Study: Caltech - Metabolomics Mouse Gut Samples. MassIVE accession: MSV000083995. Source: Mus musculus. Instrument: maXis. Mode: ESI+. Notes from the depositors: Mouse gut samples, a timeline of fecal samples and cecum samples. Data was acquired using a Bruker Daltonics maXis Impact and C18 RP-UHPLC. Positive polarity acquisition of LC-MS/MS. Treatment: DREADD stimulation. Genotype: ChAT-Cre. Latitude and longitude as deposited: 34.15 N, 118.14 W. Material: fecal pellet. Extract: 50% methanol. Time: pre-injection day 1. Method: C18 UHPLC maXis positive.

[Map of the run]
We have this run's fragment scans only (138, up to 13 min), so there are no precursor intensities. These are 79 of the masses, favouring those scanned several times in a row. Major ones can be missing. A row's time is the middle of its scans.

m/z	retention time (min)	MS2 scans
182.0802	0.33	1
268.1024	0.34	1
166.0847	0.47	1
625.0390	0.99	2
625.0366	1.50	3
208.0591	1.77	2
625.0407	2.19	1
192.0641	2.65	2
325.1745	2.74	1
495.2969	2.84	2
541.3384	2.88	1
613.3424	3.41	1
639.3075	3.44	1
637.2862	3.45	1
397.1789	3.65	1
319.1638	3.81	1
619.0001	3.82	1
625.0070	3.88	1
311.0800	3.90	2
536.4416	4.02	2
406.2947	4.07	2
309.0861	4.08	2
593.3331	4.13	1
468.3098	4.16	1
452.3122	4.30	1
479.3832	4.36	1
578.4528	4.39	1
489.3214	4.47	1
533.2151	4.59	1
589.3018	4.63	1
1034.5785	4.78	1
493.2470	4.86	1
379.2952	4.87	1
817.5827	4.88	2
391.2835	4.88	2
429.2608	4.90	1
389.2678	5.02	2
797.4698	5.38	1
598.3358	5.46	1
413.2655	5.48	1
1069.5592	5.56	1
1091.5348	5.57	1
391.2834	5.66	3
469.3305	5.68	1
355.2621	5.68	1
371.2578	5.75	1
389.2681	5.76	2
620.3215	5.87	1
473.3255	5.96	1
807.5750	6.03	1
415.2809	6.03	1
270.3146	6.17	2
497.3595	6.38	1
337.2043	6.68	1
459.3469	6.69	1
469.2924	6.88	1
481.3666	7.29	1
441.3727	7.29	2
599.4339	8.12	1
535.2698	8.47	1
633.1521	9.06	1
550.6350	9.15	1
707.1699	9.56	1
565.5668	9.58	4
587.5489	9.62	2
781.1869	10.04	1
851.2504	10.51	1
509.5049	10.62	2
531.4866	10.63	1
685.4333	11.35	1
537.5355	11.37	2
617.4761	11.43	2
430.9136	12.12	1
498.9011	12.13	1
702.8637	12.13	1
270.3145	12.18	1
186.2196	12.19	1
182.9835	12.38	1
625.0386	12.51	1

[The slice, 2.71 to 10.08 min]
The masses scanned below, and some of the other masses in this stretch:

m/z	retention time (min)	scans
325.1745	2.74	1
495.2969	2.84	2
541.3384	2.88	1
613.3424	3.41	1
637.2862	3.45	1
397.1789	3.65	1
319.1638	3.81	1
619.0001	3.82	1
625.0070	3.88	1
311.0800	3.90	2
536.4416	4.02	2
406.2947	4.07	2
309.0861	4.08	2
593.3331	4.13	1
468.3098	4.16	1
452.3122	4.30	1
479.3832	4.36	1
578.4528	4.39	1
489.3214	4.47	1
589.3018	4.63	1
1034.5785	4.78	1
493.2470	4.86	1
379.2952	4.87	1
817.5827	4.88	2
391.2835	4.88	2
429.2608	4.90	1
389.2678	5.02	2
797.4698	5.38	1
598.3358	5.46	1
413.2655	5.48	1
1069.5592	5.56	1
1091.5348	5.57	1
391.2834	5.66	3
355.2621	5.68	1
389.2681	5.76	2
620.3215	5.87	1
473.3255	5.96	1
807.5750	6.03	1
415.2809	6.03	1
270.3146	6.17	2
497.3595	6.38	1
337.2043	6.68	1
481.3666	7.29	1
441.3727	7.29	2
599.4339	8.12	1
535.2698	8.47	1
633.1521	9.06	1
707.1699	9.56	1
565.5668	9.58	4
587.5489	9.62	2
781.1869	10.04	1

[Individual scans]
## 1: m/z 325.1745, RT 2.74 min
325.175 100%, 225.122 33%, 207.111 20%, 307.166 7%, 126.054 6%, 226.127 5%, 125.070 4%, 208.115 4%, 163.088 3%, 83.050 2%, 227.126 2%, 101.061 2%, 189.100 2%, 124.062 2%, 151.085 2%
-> Tentative composition C16H25N2O5+. The call may need more than this one scan. Estimated probability 0.65.

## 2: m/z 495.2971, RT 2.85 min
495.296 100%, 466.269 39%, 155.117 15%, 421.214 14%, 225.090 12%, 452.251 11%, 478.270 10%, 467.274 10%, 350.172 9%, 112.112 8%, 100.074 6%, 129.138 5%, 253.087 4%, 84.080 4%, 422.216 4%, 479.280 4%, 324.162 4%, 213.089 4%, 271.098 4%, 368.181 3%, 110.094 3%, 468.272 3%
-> Losses from the precursor: NH3 to 478.270. Peaks explained: 466.269 C27H36N3O4+, 155.117 C8H15N2O+. Likely formula C28H38N4O4 ([M+H]+, ion C28H39N4O4+). Estimated probability 0.75.
Possible structures for C28H38N4O4 [M+H]+ (probability):
  O=C1CC2NCCCNCCCCN(CCCN1)C(=O)CCc1ccc(O)c(c1)Oc1ccc2cc1 (in silico), p=17%
  none of these, p=83%

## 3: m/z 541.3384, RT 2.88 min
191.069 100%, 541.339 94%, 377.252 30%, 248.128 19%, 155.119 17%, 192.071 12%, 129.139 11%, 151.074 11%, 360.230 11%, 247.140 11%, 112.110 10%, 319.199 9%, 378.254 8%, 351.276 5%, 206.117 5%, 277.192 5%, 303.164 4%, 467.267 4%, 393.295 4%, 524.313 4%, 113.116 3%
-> Peaks explained: 377.252 C20H33N4O3+, 248.128 C14H18NO3+, 191.069 C11H11O3+. Likely formula C30H44N4O5 ([M+H]+, ion C30H45N4O5+). Estimated probability 0.87.

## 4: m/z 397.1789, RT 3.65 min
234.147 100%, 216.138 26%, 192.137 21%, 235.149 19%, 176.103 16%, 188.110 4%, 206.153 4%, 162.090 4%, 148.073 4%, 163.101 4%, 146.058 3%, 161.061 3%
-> Tentative composition C19H29N2O5S+. Estimated probability 0.81. Likely class: Carboxylic acids and derivatives.

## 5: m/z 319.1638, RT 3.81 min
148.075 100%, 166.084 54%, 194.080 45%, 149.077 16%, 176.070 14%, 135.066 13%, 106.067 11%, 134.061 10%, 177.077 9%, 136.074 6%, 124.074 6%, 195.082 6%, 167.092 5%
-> Likely formula C17H22N2O4 ([M+H]+, ion C17H23N2O4+). Estimated probability 0.88.

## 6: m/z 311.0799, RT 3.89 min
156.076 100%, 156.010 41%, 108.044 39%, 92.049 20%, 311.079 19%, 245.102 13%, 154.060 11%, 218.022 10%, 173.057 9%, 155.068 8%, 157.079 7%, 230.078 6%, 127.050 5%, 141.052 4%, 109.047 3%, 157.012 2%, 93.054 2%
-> Assigned ions: 156.076 C6H10N3O2+, 156.010 C6H6NO2S+. [M+H]+ of C12H14N4O4S, probably Sulfadimethoxine, COc1cc(NS(=O)(=O)c2ccc(N)cc2)nc(OC)n1. Estimated probability 0.79. Likely class: Benzene and substituted derivatives.
Possible structures for C12H14N4O4S [M+H]+ (probability):
  Sulfadimethoxine, COc1cc(NS(=O)(=O)c2ccc(N)cc2)nc(OC)n1, p=79%
  sulphamoprine, COc1cc(OC)nc(NS(=O)(=O)c2ccc(N)cc2)n1, p=9%
  Sulfadoxine, COc1ncnc(NS(=O)(=O)c2ccc(N)cc2)c1OC, p=5%
  none of these, p=7%

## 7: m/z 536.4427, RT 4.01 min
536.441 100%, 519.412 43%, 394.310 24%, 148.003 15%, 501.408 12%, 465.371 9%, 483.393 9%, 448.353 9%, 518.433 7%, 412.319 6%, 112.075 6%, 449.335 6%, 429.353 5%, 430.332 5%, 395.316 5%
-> Likely formula C31H57N3O4 ([M+H]+, ion C31H58N3O4+).

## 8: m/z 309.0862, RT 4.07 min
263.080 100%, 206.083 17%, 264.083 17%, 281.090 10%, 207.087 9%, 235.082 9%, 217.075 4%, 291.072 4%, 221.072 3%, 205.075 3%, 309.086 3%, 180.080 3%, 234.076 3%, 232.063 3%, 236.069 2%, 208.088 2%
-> Losses from the precursor: CH2O2 to 263.080. [M+H]+ of C17H12N2O4, probably Flazin, O=C(O)c1cc2c([nH]c3ccccc32)c(-c2ccc(CO)o2)n1. Estimated probability 0.81. Likely class: Harmala alkaloids.
Possible structures for C17H12N2O4 [M+H]+ (probability):
  Flazin, O=C(O)c1cc2c([nH]c3ccccc32)c(-c2ccc(CO)o2)n1, p=81%
  none of these, p=19%

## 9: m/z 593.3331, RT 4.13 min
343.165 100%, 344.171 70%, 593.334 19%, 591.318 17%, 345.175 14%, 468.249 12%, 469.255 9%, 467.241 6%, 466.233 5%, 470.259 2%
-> Likely formula C33H44N4O6 ([M+H]+, ion C33H45N4O6+). Estimated probability 0.88.
Possible structures for C33H44N4O6 [M+H]+ (probability):
  CCC1=C(C)C(=O)NC1CC1=NC(=Cc2[nH]c(CC3NC(=O)C(CC)C3C)c(C)c2CCC(=O)O)C(CCC(=O)O)=C1C (in silico), p=12%
  CCC=C(C)C(Cc1[nH]c(C=C2N=C(CC3NC(=O)C(C)=C3CC)C(C)=C2CCC(=O)O)c(CCC(=O)O)c1C)NC=O, p=4%
  none of these, p=84%

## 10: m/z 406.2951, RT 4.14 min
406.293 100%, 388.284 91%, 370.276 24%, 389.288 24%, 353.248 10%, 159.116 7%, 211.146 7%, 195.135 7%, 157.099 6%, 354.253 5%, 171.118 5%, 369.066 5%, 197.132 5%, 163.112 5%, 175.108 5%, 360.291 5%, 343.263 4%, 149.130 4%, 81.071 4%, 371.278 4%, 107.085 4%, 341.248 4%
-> Losses from the precursor: H2O to 388.284. The ion is C24H40NO4+. Estimated probability 0.97. Likely class: Steroids and steroid derivatives. This scan alone may not settle the call.
Possible structures (probability):
  CC(CCC(=O)O)C1CCC2C3C(O)CC4CC(N)CCC4(C)C3CC(=O)C12C as [M+H]+, p=6%
  3,12-Diketocholanic acid, CC(CCC(=O)O)C1CCC2C3CCC4CC(=O)CCC4(C)C3CC(=O)C12C as [M+NH4]+, p=4%
  CC(CCC(=O)O)C1(N)CCC2C3C(=O)CC4CC(O)CCC4(C)C3CCC21C as [M+H]+, p=4%
  none of these, p=86%

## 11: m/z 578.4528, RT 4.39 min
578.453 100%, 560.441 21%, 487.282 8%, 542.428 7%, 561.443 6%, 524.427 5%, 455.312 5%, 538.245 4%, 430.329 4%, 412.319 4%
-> Losses from the precursor: H2O to 560.441, 2 H2O to 542.428. Assigned ions: 560.441 C33H58N3O4+, 542.428 C33H56N3O3+, 524.427 C31H58NO5+, 430.329 C27H44NO3+. Likely formula C33H59N3O5 ([M+H]+, ion C33H60N3O5+). Estimated probability 0.87.
Possible structures for C33H59N3O5 [M+H]+ (probability):
  CC(=O)NCCCCNCCCNC(=O)CCC(C)C1CCC2C3C(O)C(O)C4CC(O)CCC4(C)C3CCC12C, p=24%
  N-acetyl-spermidine-CA, CC(=O)NCCCCNCCCNC(=O)CCC(C)C1CCC2C3C(O)CC4CC(O)CCC4(C)C3CC(O)C12C, p=13%
  CC(=O)NCCCNCCCCNC(=O)CCC(C)C1CCC2C3C(O)CC4CC(O)CCC4(C)C3CC(O)C12C (in silico), p=7%
  none of these, p=56%

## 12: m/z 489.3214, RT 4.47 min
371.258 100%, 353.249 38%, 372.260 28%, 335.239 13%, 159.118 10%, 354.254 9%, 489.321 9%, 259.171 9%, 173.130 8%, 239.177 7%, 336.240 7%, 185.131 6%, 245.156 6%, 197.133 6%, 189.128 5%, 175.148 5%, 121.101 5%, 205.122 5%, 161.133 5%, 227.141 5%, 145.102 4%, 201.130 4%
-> Tentative composition C29H45O6+. This scan alone may not settle the call. Estimated probability 0.87.
Possible structures for C29H44O6 [M+H]+ (probability):
  CC1(C)CCC2(C(=O)O)CCC3=C(CCC4C3(C)CCC3C4(C)CC(O)C(O)C3(C)C(=O)O)C2C1, p=23%
  none of these, p=77%

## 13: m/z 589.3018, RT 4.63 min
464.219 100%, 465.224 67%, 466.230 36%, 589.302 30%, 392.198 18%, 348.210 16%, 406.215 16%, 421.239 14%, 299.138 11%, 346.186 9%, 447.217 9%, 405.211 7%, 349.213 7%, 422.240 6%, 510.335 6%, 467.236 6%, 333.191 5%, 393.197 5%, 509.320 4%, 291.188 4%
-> Likely formula C33H40N4O6 ([M+H]+, ion C33H41N4O6+). Estimated probability 0.85. Likely class: Tetrapyrroles and derivatives.
Possible structures for C33H40N4O6 [M+H]+ (probability):
  CC=C1C(=CC2=NC(=Cc3[nH]c(CC4NC(=O)C(CC)=C4C)c(C)c3CCC(=O)O)C(CCC(=O)O)=C2C)NC(=O)C1C (in silico), p=13%
  none of these, p=87%

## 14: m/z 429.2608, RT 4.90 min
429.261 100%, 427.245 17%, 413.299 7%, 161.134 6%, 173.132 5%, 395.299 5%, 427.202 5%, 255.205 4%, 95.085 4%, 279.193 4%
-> Tentative composition C24H38NaO5+. This scan alone may not settle the call.

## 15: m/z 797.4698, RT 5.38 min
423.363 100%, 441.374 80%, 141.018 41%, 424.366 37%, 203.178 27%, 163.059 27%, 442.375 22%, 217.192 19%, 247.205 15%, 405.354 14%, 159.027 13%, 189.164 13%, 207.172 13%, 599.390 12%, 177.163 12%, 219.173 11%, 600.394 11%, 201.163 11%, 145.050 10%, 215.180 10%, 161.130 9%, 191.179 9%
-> Peaks explained: 247.205 C17H27O+, 203.178 C15H23+, 163.059 C6H11O5+, 141.018 C6H5O4+. The ion is C42H69O14+. Estimated probability 1.00. Likely class: Prenol lipids.

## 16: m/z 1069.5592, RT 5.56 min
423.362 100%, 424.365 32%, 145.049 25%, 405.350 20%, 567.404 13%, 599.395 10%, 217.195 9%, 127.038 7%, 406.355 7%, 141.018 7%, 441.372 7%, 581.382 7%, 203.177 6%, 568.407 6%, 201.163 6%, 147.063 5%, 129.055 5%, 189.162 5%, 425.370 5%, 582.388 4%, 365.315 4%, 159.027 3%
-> Likely Soyasaponin bg, CC1=C(O)C(=O)CC(OC2CC(C)(C)CC3C4=CCC5C6(C)CCC(OC7OC(C(=O)O)C(O)C(O)C7OC7OC(CO)C(O)C(O)C7OC7OC(C)C(O)C(O)C7O)C(C)(CO)C6CCC5(C)C4(C)CCC23C)O1 or a close isomer (C54H84O21, [M+H]+). Estimated probability 0.72.

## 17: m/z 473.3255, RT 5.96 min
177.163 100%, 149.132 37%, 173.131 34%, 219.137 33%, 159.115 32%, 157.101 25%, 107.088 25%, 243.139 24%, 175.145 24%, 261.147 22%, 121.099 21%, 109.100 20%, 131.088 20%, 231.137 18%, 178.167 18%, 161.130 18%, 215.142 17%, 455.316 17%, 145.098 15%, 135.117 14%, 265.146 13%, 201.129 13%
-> Likely formula C29H44O5 ([M+H]+, ion C29H45O5+). Estimated probability 0.90.

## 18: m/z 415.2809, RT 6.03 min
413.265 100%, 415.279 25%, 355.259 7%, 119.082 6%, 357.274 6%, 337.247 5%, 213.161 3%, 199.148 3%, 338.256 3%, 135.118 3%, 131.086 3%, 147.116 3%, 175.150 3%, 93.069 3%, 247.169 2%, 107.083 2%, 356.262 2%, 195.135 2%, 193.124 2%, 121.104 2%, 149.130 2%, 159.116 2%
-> The ion is C24H40NaO4+.

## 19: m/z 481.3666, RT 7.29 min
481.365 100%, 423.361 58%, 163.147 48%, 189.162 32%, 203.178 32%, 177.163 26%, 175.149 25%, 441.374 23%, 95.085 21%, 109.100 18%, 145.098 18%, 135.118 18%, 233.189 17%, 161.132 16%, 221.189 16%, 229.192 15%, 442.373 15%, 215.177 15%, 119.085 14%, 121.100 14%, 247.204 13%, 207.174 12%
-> Fragments: 423.361 C30H47O+, 203.178 C15H23+, 189.162 C14H21+, 163.147 C12H19+. Likely formula C30H50O3 ([M+Na]+, ion C30H50NaO3+). Estimated probability 0.85.

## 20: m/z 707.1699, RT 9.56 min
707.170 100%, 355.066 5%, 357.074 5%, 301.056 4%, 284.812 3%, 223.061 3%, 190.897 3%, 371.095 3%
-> Reads as siloxane background ion. This scan alone may not settle the call. Estimated probability 0.93.

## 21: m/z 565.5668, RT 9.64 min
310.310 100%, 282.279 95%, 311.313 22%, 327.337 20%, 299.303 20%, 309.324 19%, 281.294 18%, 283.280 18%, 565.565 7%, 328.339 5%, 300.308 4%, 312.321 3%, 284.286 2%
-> Fragments: 310.310 C20H40NO+, 282.279 C18H36NO+. Likely N-[2-(hexadecanoylamino)ethyl]octadecanamide, CCCCCCCCCCCCCCCCCC(=O)NCCNC(=O)CCCCCCCCCCCCCCC or a close isomer (C36H72N2O2, [M+H]+). Estimated probability 0.73. Likely class: Fatty Acyls.

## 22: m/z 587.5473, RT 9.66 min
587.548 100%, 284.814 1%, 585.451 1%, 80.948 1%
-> Appears at about the same time as scan 21, and together they fit one molecule, C36H72N2O2, as [M+H]+ there and [M+Na]+ here. So this ion is probably C36H72N2NaO2+.

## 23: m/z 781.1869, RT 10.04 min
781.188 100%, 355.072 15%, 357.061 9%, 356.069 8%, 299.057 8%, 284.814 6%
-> Reads as siloxane background ion. This scan alone may not settle the call. Estimated probability 0.93.

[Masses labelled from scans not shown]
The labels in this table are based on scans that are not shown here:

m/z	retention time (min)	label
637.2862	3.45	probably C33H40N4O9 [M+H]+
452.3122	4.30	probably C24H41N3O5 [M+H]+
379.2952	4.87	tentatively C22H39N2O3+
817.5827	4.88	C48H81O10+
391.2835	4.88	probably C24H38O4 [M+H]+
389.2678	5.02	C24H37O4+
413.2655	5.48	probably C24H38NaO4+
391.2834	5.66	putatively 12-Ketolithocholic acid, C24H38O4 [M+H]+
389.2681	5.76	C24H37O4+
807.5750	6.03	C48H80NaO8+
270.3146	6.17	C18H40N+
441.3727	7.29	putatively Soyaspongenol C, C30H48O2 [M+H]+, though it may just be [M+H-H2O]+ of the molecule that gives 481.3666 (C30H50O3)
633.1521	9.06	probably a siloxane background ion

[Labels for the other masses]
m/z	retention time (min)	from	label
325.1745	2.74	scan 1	tentatively C16H25N2O5+
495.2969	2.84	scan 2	probably C28H38N4O4 [M+H]+
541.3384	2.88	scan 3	probably C30H44N4O5 [M+H]+
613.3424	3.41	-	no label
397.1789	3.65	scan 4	tentatively C19H29N2O5S+
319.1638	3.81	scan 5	probably C17H22N2O4 [M+H]+
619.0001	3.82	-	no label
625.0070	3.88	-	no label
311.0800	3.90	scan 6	likely Sulfadimethoxine, C12H14N4O4S [M+H]+, often an added standard
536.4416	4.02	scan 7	probably C31H57N3O4 [M+H]+
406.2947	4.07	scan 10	probably C24H40NO4+
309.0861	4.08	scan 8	likely Flazin, C17H12N2O4 [M+H]+
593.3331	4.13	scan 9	probably C33H44N4O6 [M+H]+
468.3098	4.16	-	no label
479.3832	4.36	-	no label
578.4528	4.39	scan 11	probably C33H59N3O5 [M+H]+
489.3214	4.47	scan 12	tentatively C29H45O6+
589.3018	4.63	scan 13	probably C33H40N4O6 [M+H]+
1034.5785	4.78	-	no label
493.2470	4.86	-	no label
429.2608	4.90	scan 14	tentatively C24H38NaO5+
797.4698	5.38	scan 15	C42H69O14+
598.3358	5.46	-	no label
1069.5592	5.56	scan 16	likely Soyasaponin bg or an isomer, C54H84O21 [M+H]+
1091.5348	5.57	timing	probably [M+Na]+ of the molecule that gives 1069.5592 (likely Soyasaponin bg or an isomer)
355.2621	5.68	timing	probably [M+H-2H2O]+ of the molecule that gives 391.2834 (putatively 12-Ketolithocholic acid)
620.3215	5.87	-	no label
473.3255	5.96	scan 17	probably C29H44O5 [M+H]+
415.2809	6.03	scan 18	probably C24H40NaO4+
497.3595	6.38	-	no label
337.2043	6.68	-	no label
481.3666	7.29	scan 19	probably C30H50O3 [M+Na]+
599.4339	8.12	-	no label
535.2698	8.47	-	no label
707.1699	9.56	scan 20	probably a siloxane background ion
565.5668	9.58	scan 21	likely N-[2-(hexadecanoylamino)ethyl]octadecanamide or an isomer, C36H72N2O2 [M+H]+, usually a lab contaminant
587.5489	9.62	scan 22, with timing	probably [M+Na]+ of the molecule that gives 565.5668 (likely N-[2-(hexadecanoylamino)ethyl]octadecanamide or an isomer), usually a lab contaminant
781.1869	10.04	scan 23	probably a siloxane background ion

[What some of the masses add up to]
- At 5.56 min, 2 masses probably come from one molecule, likely Soyasaponin bg or an isomer (C54H84O21): 1069.5592 [M+H]+ and 1091.5348 [M+Na]+.
- At 5.66 min, 2 masses probably come from one molecule, putatively 12-Ketolithocholic acid (C24H38O4): 391.2834 [M+H]+ and 355.2621 [M+H-2H2O]+.
- At 9.58 min, 2 masses probably come from one molecule, likely N-[2-(hexadecanoylamino)ethyl]octadecanamide or an isomer (C36H72N2O2), usually a lab contaminant: 565.5668 [M+H]+ and 587.5489 [M+Na]+.